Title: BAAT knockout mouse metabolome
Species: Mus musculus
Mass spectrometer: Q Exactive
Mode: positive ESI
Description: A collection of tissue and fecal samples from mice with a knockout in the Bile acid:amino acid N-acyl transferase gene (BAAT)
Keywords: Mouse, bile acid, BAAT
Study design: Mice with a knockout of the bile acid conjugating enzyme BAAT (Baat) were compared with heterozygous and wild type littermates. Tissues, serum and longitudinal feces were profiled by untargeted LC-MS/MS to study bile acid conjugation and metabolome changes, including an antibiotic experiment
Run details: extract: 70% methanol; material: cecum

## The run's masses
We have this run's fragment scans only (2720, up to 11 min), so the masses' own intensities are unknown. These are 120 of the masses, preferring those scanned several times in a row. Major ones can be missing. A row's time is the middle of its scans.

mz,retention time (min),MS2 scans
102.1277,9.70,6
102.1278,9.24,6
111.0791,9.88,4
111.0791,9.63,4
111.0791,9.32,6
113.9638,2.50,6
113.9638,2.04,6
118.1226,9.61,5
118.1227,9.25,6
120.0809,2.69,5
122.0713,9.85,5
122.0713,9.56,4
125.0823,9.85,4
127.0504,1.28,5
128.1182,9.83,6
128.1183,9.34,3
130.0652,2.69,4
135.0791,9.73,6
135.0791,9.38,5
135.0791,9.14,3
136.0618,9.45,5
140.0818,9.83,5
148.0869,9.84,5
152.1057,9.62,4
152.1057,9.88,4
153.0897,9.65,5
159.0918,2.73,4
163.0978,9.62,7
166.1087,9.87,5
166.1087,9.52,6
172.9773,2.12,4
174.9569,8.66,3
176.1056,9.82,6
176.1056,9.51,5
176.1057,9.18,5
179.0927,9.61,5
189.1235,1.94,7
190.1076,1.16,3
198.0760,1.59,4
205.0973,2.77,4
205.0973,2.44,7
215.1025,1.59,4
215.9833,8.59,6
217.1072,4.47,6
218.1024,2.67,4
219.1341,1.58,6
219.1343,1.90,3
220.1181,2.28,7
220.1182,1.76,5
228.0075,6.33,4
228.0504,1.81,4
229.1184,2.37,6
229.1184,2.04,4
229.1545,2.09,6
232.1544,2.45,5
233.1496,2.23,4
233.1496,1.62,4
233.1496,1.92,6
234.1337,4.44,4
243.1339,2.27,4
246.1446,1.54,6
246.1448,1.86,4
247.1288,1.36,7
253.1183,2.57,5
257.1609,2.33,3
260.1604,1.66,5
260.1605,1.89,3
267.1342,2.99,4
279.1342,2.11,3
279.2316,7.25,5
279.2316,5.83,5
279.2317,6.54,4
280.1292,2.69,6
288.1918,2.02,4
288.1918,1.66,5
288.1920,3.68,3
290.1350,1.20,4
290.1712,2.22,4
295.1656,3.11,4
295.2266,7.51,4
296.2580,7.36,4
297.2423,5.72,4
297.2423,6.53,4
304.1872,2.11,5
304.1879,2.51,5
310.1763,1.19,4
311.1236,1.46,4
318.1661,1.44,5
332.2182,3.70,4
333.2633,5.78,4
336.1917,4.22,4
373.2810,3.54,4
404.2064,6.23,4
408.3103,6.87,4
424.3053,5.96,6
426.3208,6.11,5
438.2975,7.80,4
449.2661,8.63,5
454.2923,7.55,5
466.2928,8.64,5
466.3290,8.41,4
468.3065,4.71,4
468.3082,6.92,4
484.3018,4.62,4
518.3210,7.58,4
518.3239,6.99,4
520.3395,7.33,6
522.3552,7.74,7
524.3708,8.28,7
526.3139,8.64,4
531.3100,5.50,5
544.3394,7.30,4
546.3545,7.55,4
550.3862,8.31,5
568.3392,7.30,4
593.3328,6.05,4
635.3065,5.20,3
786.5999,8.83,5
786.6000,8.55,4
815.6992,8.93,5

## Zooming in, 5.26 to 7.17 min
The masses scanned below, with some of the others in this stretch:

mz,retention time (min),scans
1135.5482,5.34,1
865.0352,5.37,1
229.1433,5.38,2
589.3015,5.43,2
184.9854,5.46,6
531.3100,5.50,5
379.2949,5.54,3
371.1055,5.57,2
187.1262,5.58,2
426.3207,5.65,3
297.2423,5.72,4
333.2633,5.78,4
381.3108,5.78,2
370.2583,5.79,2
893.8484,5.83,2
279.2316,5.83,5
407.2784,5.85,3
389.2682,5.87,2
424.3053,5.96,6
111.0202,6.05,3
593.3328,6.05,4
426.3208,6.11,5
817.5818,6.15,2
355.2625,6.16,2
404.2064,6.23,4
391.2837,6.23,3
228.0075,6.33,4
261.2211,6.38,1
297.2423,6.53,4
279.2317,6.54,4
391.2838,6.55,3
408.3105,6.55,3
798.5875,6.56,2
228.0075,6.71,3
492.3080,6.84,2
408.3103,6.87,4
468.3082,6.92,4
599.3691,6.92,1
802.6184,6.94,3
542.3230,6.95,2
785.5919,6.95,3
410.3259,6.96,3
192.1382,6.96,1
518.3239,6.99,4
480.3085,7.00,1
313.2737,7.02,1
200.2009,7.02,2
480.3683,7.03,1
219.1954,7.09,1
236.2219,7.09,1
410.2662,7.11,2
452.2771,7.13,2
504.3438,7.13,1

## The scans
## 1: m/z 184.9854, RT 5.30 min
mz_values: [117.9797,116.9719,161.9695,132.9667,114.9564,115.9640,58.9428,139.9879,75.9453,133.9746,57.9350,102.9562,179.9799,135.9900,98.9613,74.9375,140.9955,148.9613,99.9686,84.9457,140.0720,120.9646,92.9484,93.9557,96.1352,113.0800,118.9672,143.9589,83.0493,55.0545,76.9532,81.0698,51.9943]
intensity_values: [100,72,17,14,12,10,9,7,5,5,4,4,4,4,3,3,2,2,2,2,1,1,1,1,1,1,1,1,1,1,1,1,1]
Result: Likely inorganic or metal-containing ion.

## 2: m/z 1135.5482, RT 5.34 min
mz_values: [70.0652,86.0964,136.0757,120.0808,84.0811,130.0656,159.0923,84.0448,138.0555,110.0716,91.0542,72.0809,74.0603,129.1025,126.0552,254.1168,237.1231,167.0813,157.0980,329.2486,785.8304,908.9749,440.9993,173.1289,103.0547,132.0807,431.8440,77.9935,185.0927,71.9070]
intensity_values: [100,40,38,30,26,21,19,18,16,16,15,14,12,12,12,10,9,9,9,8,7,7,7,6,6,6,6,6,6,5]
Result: Low-mass fragments fit 173.1289 C8H17N2O2+, 167.0813 C8H11N2O2+, 138.0555 C7H8NO2+, 136.0757 C8H10NO+, 132.0807 C9H10N+, 130.0656 C9H8N+, 129.1025 C6H13N2O+, 126.0552 C6H8NO2+, 120.0808 C8H10N+, 103.0547 C8H7+, 91.0542 C7H7+, 86.0964 C5H12N+, 84.0811 C5H10N+, 84.0448 C4H6NO+, 74.0603 C3H8NO+, 72.0809 C4H10N+, 70.0652 C4H8N+. No confident formula. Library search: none.

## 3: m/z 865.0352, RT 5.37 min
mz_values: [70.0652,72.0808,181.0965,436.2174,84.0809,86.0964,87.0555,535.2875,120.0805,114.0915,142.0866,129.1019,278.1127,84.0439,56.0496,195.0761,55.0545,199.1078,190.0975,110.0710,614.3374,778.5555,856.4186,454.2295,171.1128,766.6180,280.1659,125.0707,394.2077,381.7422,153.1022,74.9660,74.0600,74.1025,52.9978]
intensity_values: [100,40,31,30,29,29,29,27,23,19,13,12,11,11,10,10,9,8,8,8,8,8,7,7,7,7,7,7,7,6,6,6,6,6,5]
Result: Low-mass fragments fit 171.1128 C8H15N2O2+, 153.1022 C8H13N2O+, 142.0866 C7H12NO2+, 129.1019 C6H13N2O+, 125.0707 C6H9N2O+, 120.0805 C8H10N+, 114.0915 C6H12NO+, 110.0710 C5H8N3+, 87.0555 C3H7N2O+, 86.0964 C5H12N+, 84.0809 C5H10N+, 84.0439 C4H6NO+, 74.0600 C3H8NO+, 72.0808 C4H10N+, 70.0652 C4H8N+, 56.0496 C3H6N+, 55.0545 C4H7+. No confident formula. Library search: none.

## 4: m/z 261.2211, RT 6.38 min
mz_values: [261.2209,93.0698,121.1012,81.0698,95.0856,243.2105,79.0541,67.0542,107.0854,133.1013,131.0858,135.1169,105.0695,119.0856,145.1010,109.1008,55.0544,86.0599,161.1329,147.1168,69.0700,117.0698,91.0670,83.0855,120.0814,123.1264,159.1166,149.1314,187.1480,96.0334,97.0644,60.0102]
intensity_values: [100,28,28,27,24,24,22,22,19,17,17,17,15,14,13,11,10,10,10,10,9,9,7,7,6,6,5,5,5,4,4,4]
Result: Mass differences fit H2O to 243.2105. Low-mass fragments fit 161.1329 C12H17+, 159.1166 C12H15+, 147.1168 C11H15+, 145.1010 C11H13+, 135.1169 C10H15+, 133.1013 C10H13+, 131.0858 C10H11+, 121.1012 C9H13+, 119.0856 C9H11+, 117.0698 C9H9+, 109.1008 C8H13+, 107.0854 C8H11+, 105.0695 C8H9+, 95.0856 C7H11+, 93.0698 C7H9+, 83.0855 C6H11+, 81.0698 C6H9+, 79.0541 C6H7+, 69.0700 C5H9+, 67.0542 C5H7+, 55.0544 C4H7+. No confident formula. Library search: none.

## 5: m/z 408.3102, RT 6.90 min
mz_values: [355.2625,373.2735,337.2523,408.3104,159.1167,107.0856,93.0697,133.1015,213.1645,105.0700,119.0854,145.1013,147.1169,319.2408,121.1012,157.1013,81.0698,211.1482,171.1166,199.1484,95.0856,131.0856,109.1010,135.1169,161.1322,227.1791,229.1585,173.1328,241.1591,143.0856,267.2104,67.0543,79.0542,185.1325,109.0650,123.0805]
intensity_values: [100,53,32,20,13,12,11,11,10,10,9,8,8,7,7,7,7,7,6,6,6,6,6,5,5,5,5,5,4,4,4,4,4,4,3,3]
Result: Composition C24H42NO4+; not identified further.
Peak formulas, by exact mass:
- 408.3104: C24H42NO4+ (precursor)
- 373.2735: C24H37O3+ loss of H2O + NH3
- 355.2625: C24H35O2+ loss of 2 H2O + NH3
- 337.2523: C24H33O+
- 319.2408: C24H31+
- 213.1645: C16H21+
- 211.1482: C16H19+
- 199.1484: C15H19+
- 173.1328: C13H17+
- 171.1166: C13H15+
- 161.1322: C12H17+
- 159.1167: C12H15+
- 157.1013: C12H13+
- 147.1169: C11H15+
- 145.1013: C11H13+
- 143.0856: C11H11+
- 135.1169: C10H15+
- 133.1015: C10H13+
- 131.0856: C10H11+
- 121.1012: C9H13+
- 119.0854: C9H11+
- 109.1010: C8H13+
- 107.0856: C8H11+
- 105.0700: C8H9+
- 95.0856: C7H11+
- 93.0697: C7H9+
- 81.0698: C6H9+
- 67.0543: C5H7+
Possible structures for C24H38O4 [M+NH4]+ (probability):
- Apocholic acid, CC(CCC(=O)O)C1CCC2=C3CCC4CC(O)CCC4(C)C3CC(O)C21C 0.37
- 7alpha-hydroxy-3-oxo-5beta-cholan-24-oate, CC(CCC(=O)O)C1CCC2C3C(O)CC4CC(=O)CCC4(C)C3CCC12C 0.07
- other 0.56

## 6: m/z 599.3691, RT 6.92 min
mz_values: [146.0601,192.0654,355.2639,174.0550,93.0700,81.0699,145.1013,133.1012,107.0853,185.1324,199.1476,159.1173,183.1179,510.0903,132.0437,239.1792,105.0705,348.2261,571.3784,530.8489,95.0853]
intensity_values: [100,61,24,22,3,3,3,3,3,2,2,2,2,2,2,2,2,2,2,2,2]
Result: Likely formula C34H47NO7 ([M+NH4]+, ion C34H51N2O7+).
Peak formulas, by exact mass:
- 355.2639: C24H35O2+
- 192.0654: C10H10NO3+
- 174.0550: C10H8NO2+
- 146.0601: C9H8NO+
Possible structures for C34H47NO7 [M+NH4]+ (probability):
- CC(CCC(=O)O)C1CCC2C3C(O)CC4CC(OC(=O)CC5C(=O)Nc6ccccc65)CCC4(C)C3CC(O)C12C (in silico) 0.15
- other 0.85

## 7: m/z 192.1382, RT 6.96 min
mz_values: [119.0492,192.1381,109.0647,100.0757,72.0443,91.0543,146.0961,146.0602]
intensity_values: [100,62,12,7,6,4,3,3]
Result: [M+H]+ of DEET (C12H17NO); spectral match. CCN(CC)C(=O)c1cccc(C)c1.
Peak formulas, by exact mass:
- 192.1381: C12H18NO+ (precursor)
- 119.0492: C8H7O+ (*C(=O)c1cccc(C)c1)
- 109.0647: C7H9O+ loss of C5H9N
- 100.0757: C5H10NO+ (*C(=O)N(CC)CC)
- 91.0543: C7H7+ (*c1cccc(C)c1)
- 72.0443: C3H6NO+

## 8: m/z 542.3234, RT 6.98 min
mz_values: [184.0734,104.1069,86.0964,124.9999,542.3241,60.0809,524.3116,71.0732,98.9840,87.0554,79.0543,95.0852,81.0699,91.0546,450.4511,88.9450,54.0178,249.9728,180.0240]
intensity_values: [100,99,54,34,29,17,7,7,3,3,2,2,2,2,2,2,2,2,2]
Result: Lipid: LPC 20:5 (C28H48NO7P, [M+H]+).
Peak formulas, by exact mass:
- 542.3241: C28H49NO7P+ (precursor)
- 524.3116: C28H47NO6P+ loss of H2O
- 184.0734: C5H15NO4P+
- 124.9999: C2H6O4P+
- 104.1069: C5H14NO+
- 86.0964: C5H12N+
- 60.0809: C3H10N+

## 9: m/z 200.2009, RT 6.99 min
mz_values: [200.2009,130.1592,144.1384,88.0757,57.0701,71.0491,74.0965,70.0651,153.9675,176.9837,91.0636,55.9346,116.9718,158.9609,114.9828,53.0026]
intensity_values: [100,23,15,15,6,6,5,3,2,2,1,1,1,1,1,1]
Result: Likely formula C12H25NO ([M+H]+, ion C12H26NO+).
Peak formulas, by exact mass:
- 200.2009: C12H26NO+ (precursor)
- 144.1384: C8H18NO+ loss of C4H8
- 130.1592: C8H20N+ loss of C4H6O
- 88.0757: C4H10NO+
- 74.0965: C4H12N+
- 71.0491: C4H7O+
- 70.0651: C4H8N+
- 57.0701: C4H9+
Possible structures for C12H25NO [M+H]+ (probability):
- N,N-dibutylbutanamide, CCCCN(CCCC)C(=O)CCC 0.48
- other 0.52

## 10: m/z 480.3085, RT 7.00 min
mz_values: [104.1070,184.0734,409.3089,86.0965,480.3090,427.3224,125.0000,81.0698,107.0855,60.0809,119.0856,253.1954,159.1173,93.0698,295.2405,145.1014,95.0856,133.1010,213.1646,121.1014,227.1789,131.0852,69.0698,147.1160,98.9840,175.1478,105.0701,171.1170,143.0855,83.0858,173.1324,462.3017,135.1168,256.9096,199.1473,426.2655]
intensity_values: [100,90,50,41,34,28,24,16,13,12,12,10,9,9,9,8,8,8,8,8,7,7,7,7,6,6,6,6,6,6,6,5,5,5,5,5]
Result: [M+H]+ of LPC 15:1, C23H46NO7P (rule-based lipid annotation).
Peak formulas, by exact mass:
- 480.3090: C23H47NO7P+ (precursor)
- 409.3089: C21H46O5P+ loss of C2HNO2
- 295.2405: C15H36O3P+
- 253.1954: C19H25+
- 227.1789: C17H23+
- 213.1646: C16H21+
- 199.1473: C15H19+
- 184.0734: C5H15NO4P+
- 175.1478: C13H19+
- 173.1324: C13H17+
- 171.1170: C13H15+
- 159.1173: C12H15+
- 147.1160: C11H15+
- 145.1014: C11H13+
- 143.0855: C11H11+
- 135.1168: C10H15+
- 133.1010: C10H13+
- 131.0852: C10H11+
- 125.0000: C2H6O4P+
- 121.1014: C9H13+
- 119.0856: C9H11+
- 107.0855: C8H11+
- 105.0701: C8H9+
- 104.1070: C5H14NO+
- 98.9840: H4O4P+
- 95.0856: C7H11+
- 93.0698: C7H9+
- 86.0965: C5H12N+
- 83.0858: C6H11+
- 81.0698: C6H9+
- 69.0698: C5H9+
- 60.0809: C3H10N+

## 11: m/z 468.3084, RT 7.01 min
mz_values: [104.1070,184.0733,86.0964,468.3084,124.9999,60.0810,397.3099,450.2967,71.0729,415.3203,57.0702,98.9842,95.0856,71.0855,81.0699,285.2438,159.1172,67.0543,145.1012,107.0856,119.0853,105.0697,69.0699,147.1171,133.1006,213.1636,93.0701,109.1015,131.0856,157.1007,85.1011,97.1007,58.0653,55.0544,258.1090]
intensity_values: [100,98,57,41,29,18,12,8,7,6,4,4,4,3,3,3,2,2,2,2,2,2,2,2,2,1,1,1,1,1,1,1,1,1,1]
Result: [M+H]+ of LPC 14:0, C22H46NO7P (rule-based lipid annotation).
Peak formulas, by exact mass:
- 468.3084: C22H47NO7P+ (precursor)
- 450.2967: C22H45NO6P+ loss of H2O
- 184.0733: C5H15NO4P+
- 124.9999: C2H6O4P+
- 104.1070: C5H14NO+
- 98.9842: H4O4P+
- 86.0964: C5H12N+
- 60.0810: C3H10N+
- 57.0702: C4H9+

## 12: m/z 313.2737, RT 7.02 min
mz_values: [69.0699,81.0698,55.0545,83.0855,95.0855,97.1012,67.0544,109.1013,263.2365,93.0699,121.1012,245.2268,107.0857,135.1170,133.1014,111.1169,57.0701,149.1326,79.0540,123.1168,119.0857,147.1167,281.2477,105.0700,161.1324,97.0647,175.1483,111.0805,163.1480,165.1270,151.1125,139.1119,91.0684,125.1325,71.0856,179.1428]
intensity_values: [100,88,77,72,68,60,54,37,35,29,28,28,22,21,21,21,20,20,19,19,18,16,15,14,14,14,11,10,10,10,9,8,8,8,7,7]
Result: Composition C19H37O3+; not identified further.
Peak formulas, by exact mass:
- 281.2477: C18H33O2+ loss of CH4O
- 263.2365: C18H31O+
- 245.2268: C18H29+
- 165.1270: C11H17O+
- 163.1480: C12H19+
- 161.1324: C12H17+
- 151.1125: C10H15O+
- 149.1326: C11H17+
- 147.1167: C11H15+
- 139.1119: C9H15O+
- 135.1170: C10H15+
- 133.1014: C10H13+
- 125.1325: C9H17+
- 123.1168: C9H15+
- 121.1012: C9H13+
- 119.0857: C9H11+
- 111.1169: C8H15+
- 111.0805: C7H11O+
- 109.1013: C8H13+
- 107.0857: C8H11+
- 105.0700: C8H9+
- 97.1012: C7H13+
- 97.0647: C6H9O+
- 95.0855: C7H11+
- 93.0699: C7H9+
- 83.0855: C6H11+
- 81.0698: C6H9+
- 79.0540: C6H7+
- 71.0856: C5H11+
- 69.0699: C5H9+
- 67.0544: C5H7+
- 57.0701: C4H9+
- 55.0545: C4H7+

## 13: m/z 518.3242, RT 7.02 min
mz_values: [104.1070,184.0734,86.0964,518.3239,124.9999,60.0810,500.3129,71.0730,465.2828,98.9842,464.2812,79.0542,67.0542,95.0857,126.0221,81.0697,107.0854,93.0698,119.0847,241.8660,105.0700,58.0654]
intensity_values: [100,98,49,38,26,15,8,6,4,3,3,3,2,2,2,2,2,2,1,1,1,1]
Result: LPC 18:3, C26H48NO7P, [M+H]+; lysophosphatidylcholine by its class-specific fragments.
Peak formulas, by exact mass:
- 518.3239: C26H49NO7P+ (precursor)
- 500.3129: C26H47NO6P+ loss of H2O
- 184.0734: C5H15NO4P+
- 124.9999: C2H6O4P+
- 104.1070: C5H14NO+
- 86.0964: C5H12N+
- 60.0810: C3H10N+

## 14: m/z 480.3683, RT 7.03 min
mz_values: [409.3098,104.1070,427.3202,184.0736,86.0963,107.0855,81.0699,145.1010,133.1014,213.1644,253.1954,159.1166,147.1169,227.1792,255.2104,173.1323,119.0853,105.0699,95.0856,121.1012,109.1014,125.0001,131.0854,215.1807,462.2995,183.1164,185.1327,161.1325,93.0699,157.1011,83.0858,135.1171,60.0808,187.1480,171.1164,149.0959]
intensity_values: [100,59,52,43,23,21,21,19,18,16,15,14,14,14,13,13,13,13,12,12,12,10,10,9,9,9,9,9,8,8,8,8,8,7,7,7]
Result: The ion is best explained as C28H50NO5+.
Peak formulas, by exact mass:
- 427.3202: C28H43O3+ loss of 2 H2O + NH3
- 409.3098: C28H41O2+
- 255.2104: C19H27+
- 253.1954: C19H25+
- 227.1792: C17H23+
- 213.1644: C16H21+
- 187.1480: C14H19+
- 185.1327: C14H17+
- 183.1164: C14H15+
- 173.1323: C13H17+
- 171.1164: C13H15+
- 161.1325: C12H17+
- 159.1166: C12H15+
- 157.1011: C12H13+
- 149.0959: C10H13O+
- 147.1169: C11H15+
- 145.1010: C11H13+
- 135.1171: C10H15+
- 133.1014: C10H13+
- 131.0854: C10H11+
- 121.1012: C9H13+
- 119.0853: C9H11+
- 109.1014: C8H13+
- 107.0855: C8H11+
- 105.0699: C8H9+
- 104.1070: C5H14NO+
- 95.0856: C7H11+
- 93.0699: C7H9+
- 86.0963: C5H12N+
- 83.0858: C6H11+
- 81.0699: C6H9+
- 60.0808: C3H10N+

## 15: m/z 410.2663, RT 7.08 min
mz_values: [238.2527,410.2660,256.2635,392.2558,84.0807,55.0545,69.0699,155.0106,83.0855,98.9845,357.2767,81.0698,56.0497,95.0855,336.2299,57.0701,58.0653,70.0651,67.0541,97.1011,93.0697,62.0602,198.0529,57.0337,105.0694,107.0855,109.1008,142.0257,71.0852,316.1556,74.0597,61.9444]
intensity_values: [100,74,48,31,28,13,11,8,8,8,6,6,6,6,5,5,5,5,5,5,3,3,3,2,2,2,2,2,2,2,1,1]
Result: Lipid LPE O-14:1 (C19H40NO6P, [M+H]+); chains and positions are not fixed.
Peak formulas, by exact mass:
- 410.2660: C19H41NO6P+ (precursor)
- 392.2558: C19H39NO5P+ loss of H2O
- 336.2299: C16H35NO4P+ loss of C3H6O2
- 256.2635: C16H34NO+
- 238.2527: C16H32N+
- 155.0106: C3H8O5P+
- 98.9845: H4O4P+
- 97.1011: C7H13+
- 95.0855: C7H11+
- 84.0807: C5H10N+
- 83.0855: C6H11+
- 81.0698: C6H9+
- 70.0651: C4H8N+
- 69.0699: C5H9+
- 67.0541: C5H7+
- 58.0653: C3H8N+
- 57.0701: C4H9+
- 56.0497: C3H6N+
- 55.0545: C4H7+

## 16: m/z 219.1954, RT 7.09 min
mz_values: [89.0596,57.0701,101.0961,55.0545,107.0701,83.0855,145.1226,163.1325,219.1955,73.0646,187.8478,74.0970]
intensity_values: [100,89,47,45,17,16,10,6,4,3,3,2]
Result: Composition C12H27O3+; not identified further. Class: Organooxygen compounds.
Peak formulas, by exact mass:
- 219.1955: C12H27O3+ (precursor)
- 163.1325: C8H19O3+ loss of C4H8
- 145.1226: C8H17O2+ loss of C4H10O
- 107.0701: C4H11O3+
- 101.0961: C6H13O+
- 83.0855: C6H11+
- 57.0701: C4H9+
- 55.0545: C4H7+

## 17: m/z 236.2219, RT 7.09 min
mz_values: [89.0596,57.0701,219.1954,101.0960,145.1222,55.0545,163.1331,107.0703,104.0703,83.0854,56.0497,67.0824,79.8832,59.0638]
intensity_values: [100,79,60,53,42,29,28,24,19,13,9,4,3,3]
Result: [M+NH4]+ of C12H26O3, probably 1-[2-(2-butoxyethoxy)ethoxy]butane, CCCCOCCOCCOCCCC.
Peak formulas, by exact mass:
- 219.1954: C12H27O3+ loss of NH3
- 163.1331: C8H19O3+ (*OCCOCCOCCCC)
- 107.0703: C4H11O3+
- 101.0960: C6H13O+ (*CCOCCCC)
- 83.0854: C6H11+
- 57.0701: C4H9+ (*CCCC)
- 55.0545: C4H7+
Possible structures for C12H26O3 [M+NH4]+ (probability):
- 1-[2-(2-butoxyethoxy)ethoxy]butane, CCCCOCCOCCOCCCC 0.78
- other 0.22

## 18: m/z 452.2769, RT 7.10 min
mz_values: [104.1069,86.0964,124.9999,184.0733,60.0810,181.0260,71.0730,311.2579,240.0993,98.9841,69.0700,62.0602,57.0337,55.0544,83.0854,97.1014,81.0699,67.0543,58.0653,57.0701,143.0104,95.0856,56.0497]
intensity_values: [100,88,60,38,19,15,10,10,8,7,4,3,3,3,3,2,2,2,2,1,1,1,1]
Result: Composition C21H43NO7P+; not identified further.
Peak formulas, by exact mass:
- 311.2579: C19H35O3+
- 240.0993: C8H19NO5P+
- 184.0733: C5H15NO4P+
- 181.0260: C5H10O5P+
- 124.9999: C2H6O4P+
- 104.1069: C5H14NO+
- 98.9841: H4O4P+
- 86.0964: C5H12N+
- 69.0700: C5H9+
- 60.0810: C3H10N+

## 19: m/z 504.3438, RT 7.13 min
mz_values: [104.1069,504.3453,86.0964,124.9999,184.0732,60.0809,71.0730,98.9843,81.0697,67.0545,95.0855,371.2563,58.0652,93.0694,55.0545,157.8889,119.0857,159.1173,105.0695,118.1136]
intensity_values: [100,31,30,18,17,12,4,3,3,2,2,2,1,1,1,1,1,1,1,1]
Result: Likely formula C26H50NO6P ([M+H]+, ion C26H51NO6P+).
Peak formulas, by exact mass:
- 504.3453: C26H51NO6P+ (precursor)
- 184.0732: C5H15NO4P+
- 124.9999: C2H6O4P+
- 104.1069: C5H14NO+
- 86.0964: C5H12N+
- 60.0809: C3H10N+

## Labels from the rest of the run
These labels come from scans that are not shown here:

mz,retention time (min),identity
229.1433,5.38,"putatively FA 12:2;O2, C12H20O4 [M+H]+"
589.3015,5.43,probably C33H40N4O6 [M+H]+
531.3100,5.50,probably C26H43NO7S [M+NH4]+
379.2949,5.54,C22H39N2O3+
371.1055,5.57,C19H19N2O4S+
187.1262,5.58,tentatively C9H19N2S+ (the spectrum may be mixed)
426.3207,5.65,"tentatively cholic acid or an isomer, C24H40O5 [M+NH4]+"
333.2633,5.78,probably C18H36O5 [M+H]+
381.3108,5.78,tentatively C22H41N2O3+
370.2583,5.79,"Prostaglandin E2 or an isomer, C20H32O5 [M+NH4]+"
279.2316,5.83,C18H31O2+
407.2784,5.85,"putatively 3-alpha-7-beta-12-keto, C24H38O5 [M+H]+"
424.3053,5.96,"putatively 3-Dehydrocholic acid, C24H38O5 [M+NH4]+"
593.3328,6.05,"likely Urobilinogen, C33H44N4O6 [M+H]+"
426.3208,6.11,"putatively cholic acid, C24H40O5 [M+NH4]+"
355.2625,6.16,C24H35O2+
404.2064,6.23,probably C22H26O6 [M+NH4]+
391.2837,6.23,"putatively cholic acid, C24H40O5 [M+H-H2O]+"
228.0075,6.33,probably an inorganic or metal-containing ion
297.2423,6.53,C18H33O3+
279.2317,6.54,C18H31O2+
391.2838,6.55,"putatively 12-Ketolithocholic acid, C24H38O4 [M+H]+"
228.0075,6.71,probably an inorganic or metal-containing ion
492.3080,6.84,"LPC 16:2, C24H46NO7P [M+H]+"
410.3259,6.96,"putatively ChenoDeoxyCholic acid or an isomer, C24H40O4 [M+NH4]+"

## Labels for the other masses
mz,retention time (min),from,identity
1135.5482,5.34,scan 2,unknown
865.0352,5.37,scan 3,unknown
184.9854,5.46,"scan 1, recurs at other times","probably an inorganic or metal-containing ion (perhaps background, or a peak's tail)"
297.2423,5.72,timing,probably [M+H-2H2O]+ of the molecule that gives 333.2633 (C18H36O5)
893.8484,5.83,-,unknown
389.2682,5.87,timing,probably [M+H-H2O]+ of the molecule that gives 407.2784 (putatively 3-alpha-7-beta-12-keto)
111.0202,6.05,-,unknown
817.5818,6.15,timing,probably [2M+H]+ of the molecule that gives 426.3208 (putatively cholic acid)
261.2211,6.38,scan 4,unknown
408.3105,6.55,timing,probably [M+NH4]+ of the molecule that gives 391.2838 (putatively 12-Ketolithocholic acid)
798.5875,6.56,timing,probably [2M+NH4]+ of the molecule that gives 391.2838 (putatively 12-Ketolithocholic acid)
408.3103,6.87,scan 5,C24H42NO4+
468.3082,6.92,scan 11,"LPC 14:0, C22H46NO7P [M+H]+"
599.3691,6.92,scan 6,probably C34H47NO7 [M+NH4]+
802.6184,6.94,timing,probably [2M+NH4]+ of the molecule that gives 410.3259 (putatively ChenoDeoxyCholic acid or an isomer)
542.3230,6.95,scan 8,"LPC 20:5, C28H48NO7P [M+H]+"
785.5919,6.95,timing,probably [2M+H]+ of the molecule that gives 410.3259 (putatively ChenoDeoxyCholic acid or an isomer)
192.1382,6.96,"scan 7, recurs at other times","putatively DEET, C12H17NO [M+H]+ (perhaps background, or a peak's tail)"
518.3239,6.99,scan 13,"LPC 18:3, C26H48NO7P [M+H]+"
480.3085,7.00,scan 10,"LPC 15:1, C23H46NO7P [M+H]+"
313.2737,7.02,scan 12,C19H37O3+
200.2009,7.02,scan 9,probably C12H25NO [M+H]+
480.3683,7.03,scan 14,C28H50NO5+
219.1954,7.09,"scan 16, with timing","probably [M+H]+ of the molecule that gives 236.2219 (likely 1-[2-(2-butoxyethoxy)ethoxy]butane), usually a lab contaminant"
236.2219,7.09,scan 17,"likely 1-[2-(2-butoxyethoxy)ethoxy]butane, C12H26O3 [M+NH4]+, usually a lab contaminant"
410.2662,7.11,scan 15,"LPE O-14:1, C19H40NO6P [M+H]+"
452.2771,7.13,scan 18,C21H43NO7P+
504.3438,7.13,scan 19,probably C26H50NO6P [M+H]+

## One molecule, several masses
- At 5.78 min, 2 masses probably come from one molecule, C18H36O5: 333.2633 [M+H]+ and 297.2423 [M+H-2H2O]+.
- At 5.85 min, 2 masses probably come from one molecule, putatively 3-alpha-7-beta-12-keto (C24H38O5): 407.2784 [M+H]+ and 389.2682 [M+H-H2O]+.
- At 6.11 min, 2 masses probably come from one molecule, putatively cholic acid (C24H40O5): 426.3208 [M+NH4]+ and 817.5818 [2M+H]+.
- At 6.55 min, 3 masses probably come from one molecule, putatively 12-Ketolithocholic acid (C24H38O4): 391.2838 [M+H]+, 408.3105 [M+NH4]+ and 798.5875 [2M+NH4]+.
- At 6.96 min, 3 masses probably come from one molecule, putatively ChenoDeoxyCholic acid or an isomer (C24H40O4): 410.3259 [M+NH4]+, 785.5919 [2M+H]+ and 802.6184 [2M+NH4]+.
- At 7.09 min, 2 masses probably come from one molecule, likely 1-[2-(2-butoxyethoxy)ethoxy]butane (C12H26O3), usually a lab contaminant: 236.2219 [M+NH4]+ and 219.1954 [M+H]+.